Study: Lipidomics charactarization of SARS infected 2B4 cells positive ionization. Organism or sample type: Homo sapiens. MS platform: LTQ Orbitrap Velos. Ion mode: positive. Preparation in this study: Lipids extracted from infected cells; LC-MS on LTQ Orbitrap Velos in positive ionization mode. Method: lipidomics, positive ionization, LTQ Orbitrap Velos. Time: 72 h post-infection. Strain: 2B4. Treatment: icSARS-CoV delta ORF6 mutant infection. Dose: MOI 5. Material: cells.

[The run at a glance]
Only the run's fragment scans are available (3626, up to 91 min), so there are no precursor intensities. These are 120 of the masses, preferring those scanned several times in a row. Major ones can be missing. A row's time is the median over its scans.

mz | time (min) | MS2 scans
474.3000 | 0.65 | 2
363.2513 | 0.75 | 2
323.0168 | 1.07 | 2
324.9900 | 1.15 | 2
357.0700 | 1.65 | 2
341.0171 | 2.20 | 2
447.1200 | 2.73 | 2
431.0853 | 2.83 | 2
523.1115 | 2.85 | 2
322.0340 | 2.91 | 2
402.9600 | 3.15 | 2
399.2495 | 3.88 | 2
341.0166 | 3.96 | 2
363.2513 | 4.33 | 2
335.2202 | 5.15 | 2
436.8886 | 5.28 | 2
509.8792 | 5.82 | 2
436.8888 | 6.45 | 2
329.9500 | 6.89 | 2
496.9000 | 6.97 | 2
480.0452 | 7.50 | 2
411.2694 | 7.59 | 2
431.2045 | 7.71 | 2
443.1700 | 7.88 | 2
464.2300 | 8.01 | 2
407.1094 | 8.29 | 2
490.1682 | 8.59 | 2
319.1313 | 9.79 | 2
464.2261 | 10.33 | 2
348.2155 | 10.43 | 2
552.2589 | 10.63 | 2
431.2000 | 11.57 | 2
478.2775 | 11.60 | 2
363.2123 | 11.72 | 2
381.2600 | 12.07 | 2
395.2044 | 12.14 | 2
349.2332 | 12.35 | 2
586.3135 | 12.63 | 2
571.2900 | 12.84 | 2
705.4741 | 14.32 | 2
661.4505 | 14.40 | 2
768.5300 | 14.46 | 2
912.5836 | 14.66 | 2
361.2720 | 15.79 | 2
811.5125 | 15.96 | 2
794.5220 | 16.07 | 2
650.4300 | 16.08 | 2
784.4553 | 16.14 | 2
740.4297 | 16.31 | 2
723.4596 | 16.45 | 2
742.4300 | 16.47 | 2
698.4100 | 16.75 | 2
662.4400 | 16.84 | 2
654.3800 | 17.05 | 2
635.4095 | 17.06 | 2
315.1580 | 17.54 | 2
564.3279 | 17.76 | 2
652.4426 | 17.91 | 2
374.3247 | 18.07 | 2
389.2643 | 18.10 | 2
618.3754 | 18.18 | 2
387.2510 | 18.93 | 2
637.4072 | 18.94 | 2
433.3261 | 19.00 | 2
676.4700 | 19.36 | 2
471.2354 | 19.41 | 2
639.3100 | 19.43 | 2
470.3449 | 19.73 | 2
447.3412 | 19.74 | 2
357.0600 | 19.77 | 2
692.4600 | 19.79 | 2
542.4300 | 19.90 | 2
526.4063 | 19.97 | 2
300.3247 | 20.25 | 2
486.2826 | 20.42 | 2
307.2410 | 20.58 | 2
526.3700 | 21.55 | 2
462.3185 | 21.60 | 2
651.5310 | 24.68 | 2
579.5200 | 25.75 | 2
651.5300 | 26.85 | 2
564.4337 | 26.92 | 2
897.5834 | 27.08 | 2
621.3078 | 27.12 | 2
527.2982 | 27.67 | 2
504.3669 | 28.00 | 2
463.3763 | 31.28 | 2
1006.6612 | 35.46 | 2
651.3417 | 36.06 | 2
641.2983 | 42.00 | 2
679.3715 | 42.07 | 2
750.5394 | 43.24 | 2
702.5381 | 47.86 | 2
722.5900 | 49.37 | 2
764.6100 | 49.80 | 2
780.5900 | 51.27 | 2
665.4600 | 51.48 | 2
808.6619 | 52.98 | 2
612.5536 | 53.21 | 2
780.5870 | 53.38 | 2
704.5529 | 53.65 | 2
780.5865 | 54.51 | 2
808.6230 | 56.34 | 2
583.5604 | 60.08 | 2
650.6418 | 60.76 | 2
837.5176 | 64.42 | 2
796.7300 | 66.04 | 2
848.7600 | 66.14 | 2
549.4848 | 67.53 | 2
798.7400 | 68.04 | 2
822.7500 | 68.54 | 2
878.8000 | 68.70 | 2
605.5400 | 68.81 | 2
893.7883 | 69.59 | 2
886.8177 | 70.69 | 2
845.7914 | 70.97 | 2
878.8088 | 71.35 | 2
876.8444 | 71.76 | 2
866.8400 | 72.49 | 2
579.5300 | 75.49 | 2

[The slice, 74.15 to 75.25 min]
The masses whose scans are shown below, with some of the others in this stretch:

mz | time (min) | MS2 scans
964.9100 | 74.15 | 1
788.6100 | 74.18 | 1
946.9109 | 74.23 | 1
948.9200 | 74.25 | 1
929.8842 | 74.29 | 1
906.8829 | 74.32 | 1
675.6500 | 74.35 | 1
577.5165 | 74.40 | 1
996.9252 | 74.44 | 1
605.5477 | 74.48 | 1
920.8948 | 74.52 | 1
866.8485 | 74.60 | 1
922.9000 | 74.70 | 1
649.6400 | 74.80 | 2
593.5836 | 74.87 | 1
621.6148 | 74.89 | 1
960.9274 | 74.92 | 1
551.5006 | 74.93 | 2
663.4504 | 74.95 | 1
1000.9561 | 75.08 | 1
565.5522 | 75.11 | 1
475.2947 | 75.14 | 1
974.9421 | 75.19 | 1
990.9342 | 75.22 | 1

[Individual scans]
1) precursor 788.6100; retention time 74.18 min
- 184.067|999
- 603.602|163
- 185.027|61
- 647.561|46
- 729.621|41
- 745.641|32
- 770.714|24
Tentative composition C44H87NO8P+. This scan alone may not settle the call. Much of the strong signal is not assigned to this ion.

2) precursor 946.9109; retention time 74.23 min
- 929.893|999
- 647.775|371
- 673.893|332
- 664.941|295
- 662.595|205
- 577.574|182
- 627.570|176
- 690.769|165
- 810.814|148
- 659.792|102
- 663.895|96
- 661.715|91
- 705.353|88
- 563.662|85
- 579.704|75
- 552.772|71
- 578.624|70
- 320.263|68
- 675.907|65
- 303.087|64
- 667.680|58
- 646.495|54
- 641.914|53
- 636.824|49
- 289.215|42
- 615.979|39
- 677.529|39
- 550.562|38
Tentative composition C61H120NO5+.

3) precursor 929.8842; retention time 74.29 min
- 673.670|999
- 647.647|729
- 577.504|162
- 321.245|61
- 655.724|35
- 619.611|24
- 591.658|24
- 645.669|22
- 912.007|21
Tentative composition C61H117O5+. This scan alone may not settle the call.

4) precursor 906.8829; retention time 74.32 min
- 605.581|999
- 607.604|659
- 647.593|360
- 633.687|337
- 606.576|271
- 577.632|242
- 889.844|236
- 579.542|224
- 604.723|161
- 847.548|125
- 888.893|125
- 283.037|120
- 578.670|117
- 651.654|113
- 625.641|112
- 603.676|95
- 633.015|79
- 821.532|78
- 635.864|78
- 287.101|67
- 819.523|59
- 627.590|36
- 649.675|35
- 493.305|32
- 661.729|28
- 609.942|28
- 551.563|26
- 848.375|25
Tentative composition C58H116NO5+. This scan alone may not settle the call.

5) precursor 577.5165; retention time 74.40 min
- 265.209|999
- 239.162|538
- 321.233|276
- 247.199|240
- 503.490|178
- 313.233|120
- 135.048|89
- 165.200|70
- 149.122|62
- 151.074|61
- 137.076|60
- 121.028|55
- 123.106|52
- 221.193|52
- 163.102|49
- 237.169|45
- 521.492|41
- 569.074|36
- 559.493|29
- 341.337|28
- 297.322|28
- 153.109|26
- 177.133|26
Tentative composition C37H69O4+. This scan alone may not settle the call.

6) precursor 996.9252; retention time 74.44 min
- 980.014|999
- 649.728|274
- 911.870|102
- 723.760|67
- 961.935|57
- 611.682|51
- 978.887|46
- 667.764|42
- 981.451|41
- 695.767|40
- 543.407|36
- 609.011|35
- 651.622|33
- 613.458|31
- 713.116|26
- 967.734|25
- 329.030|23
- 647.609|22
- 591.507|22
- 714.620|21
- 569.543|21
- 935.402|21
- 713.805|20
Tentative composition C65H122NO5+. Another ion of the same compound would help confirm this. Much of the strong signal is not assigned to this ion.

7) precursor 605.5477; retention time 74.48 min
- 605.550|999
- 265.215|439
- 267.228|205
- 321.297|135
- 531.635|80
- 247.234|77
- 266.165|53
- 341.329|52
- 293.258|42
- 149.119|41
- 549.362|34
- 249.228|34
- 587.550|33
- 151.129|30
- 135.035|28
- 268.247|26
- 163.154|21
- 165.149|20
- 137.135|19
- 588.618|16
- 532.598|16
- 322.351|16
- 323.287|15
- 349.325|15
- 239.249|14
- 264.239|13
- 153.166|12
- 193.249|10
Ion formula C39H73O4+; adduct and structure open. This scan alone may not settle the call.

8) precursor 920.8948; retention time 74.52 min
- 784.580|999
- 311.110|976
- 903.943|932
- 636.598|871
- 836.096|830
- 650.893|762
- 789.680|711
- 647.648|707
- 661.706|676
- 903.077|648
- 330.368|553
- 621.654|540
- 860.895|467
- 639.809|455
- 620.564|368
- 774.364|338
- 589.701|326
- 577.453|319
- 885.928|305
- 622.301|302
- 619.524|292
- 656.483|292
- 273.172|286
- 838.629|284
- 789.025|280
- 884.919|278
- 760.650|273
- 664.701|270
Tentative composition C59H118NO5+. This scan alone may not settle the call.

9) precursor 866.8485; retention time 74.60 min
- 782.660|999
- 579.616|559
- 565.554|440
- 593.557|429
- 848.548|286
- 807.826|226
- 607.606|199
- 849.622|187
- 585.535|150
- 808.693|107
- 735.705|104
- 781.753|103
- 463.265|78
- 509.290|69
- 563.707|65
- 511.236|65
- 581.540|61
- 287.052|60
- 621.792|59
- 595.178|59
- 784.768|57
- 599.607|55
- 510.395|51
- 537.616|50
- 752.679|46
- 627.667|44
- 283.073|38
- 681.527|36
Tentative composition C55H112NO5+. This scan alone may not settle the call.

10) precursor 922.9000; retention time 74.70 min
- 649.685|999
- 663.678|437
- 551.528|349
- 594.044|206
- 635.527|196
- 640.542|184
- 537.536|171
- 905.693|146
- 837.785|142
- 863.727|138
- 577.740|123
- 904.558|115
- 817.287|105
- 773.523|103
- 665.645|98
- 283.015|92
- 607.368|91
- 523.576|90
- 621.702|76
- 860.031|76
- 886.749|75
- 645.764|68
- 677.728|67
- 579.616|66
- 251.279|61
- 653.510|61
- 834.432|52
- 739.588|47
Tentative composition C59H118NO5+. The selected precursor is its M+2 isotope peak.

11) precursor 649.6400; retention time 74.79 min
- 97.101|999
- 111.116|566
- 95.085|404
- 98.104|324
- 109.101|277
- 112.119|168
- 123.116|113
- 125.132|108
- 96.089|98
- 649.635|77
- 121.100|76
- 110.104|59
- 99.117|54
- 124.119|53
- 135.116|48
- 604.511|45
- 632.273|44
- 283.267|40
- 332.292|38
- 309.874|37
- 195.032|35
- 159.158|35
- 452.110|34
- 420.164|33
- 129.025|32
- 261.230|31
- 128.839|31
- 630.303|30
Low-mass fragments fit 125.132 C9H17+, 123.116 C9H15+, 121.100 C9H13+, 111.116 C8H15+, 109.101 C8H13+, 99.117 C7H15+, 97.101 C7H13+, 95.085 C7H11+. No formula scored well. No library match.

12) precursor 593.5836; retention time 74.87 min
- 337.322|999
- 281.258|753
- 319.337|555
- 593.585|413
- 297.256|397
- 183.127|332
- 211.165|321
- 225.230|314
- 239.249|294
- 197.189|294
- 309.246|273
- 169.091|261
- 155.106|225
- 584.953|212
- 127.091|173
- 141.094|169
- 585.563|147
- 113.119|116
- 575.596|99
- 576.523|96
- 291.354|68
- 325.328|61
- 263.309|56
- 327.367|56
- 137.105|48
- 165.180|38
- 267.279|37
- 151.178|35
Tentative composition C39H77O3+. This scan alone may not settle the call. Much of the strong signal is not assigned to this ion.

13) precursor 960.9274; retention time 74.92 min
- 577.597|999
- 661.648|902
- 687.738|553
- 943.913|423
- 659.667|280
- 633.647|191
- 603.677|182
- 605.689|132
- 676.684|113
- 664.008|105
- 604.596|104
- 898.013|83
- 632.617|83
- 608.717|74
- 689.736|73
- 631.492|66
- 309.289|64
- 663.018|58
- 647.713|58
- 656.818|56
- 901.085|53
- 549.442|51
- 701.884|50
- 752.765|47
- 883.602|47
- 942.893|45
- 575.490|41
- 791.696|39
Tentative composition C62H122NO5+.

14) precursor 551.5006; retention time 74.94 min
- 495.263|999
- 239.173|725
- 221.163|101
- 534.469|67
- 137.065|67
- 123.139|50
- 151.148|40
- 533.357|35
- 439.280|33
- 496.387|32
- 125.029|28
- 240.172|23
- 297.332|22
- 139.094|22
Ion formula C35H67O4+; adduct and structure open. This scan alone may not settle the call.

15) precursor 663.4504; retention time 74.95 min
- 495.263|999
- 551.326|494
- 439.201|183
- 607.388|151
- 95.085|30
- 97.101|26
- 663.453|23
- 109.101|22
[M+H]+ of Tris(2,4-di-tert-butylphenyl)phosphate (C42H63O4P); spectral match. CC(C)(C)c1ccc(OP(=O)(Oc2ccc(C(C)(C)C)cc2C(C)(C)C)Oc2ccc(C(C)(C)C)cc2C(C)(C)C)c(C(C)(C)C)c1.
Peak formulas, by exact mass: 439.201 C26H32O4P+ | 495.263 C30H40O4P+ | 551.326 C34H48O4P+ | 607.388 C38H56O4P+ (C4H8 lost) | 663.453 precursor

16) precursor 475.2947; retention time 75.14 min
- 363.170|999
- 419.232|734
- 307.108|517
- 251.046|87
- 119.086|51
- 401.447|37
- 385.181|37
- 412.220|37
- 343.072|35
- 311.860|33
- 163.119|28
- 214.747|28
C28H44O4P+; most likely C28H43O4P as [M+H]+. No structure assigned. Estimated probability 0.98. Class: Organic phosphoric acids and derivatives.
Structure candidates for C28H43O4P [M+H]+, most likely first: bis(2,4-ditert-butylphenyl) hydrogen phosphate, CC(C)(C)c1ccc(OP(=O)(O)Oc2ccc(C(C)(C)C)cc2C(C)(C)C)c(C(C)(C)C)c1 0.35 | none of these 0.65
Peak formulas, by exact mass: 119.086 C9H11+ | 251.046 C12H12O4P+ | 307.108 C16H20O4P+ | 363.170 C20H28O4P+ | 419.232 C24H36O4P+ (C4H8 lost)

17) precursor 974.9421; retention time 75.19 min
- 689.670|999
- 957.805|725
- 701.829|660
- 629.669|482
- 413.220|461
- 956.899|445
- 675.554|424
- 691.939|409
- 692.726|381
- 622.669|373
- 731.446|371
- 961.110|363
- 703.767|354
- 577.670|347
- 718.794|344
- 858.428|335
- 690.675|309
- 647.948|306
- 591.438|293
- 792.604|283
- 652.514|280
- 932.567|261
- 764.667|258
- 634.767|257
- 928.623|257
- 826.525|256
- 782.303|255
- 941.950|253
Tentative composition C63H124NO5+. This scan alone may not settle the call.

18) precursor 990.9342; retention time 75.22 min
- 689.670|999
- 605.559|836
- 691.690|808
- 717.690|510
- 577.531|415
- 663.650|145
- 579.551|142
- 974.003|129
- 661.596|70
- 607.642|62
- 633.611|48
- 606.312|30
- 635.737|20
Tentative composition C63H124NO6+. This scan alone may not settle the call.

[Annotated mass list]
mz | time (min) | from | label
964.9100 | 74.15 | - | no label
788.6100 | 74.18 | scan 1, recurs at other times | tentatively C44H87NO8P+ (the spectrum may be mixed) (perhaps background, or a peak's tail)
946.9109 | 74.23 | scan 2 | tentatively C61H120NO5+
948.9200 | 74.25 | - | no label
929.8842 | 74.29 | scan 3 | tentatively C61H117O5+
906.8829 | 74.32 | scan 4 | tentatively C58H116NO5+
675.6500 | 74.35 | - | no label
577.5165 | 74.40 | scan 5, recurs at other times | tentatively C37H69O4+ (perhaps background, or a peak's tail)
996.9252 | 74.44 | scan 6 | tentatively C65H122NO5+ (the spectrum may be mixed)
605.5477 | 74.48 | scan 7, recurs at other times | probably C39H73O4+ (perhaps background, or a peak's tail)
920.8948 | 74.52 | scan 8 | tentatively C59H118NO5+
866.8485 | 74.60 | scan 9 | tentatively C55H112NO5+
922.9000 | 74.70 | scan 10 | perhaps an isotope peak of C59H118NO5+
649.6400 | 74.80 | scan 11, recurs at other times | no label (perhaps background, or a peak's tail)
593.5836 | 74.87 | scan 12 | tentatively C39H77O3+ (the spectrum may be mixed)
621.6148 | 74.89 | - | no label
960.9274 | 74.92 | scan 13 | tentatively C62H122NO5+
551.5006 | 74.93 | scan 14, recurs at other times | probably C35H67O4+ (perhaps background, or a peak's tail)
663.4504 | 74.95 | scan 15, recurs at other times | putatively Tris(2,4-di-tert-butylphenyl)phosphate, C42H63O4P [M+H]+, usually a lab contaminant (perhaps background, or a peak's tail)
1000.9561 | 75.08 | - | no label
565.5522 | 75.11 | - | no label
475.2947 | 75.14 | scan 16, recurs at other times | probably C28H43O4P [M+H]+ (perhaps background, or a peak's tail)
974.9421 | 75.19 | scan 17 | tentatively C63H124NO5+
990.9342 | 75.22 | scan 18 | tentatively C63H124NO6+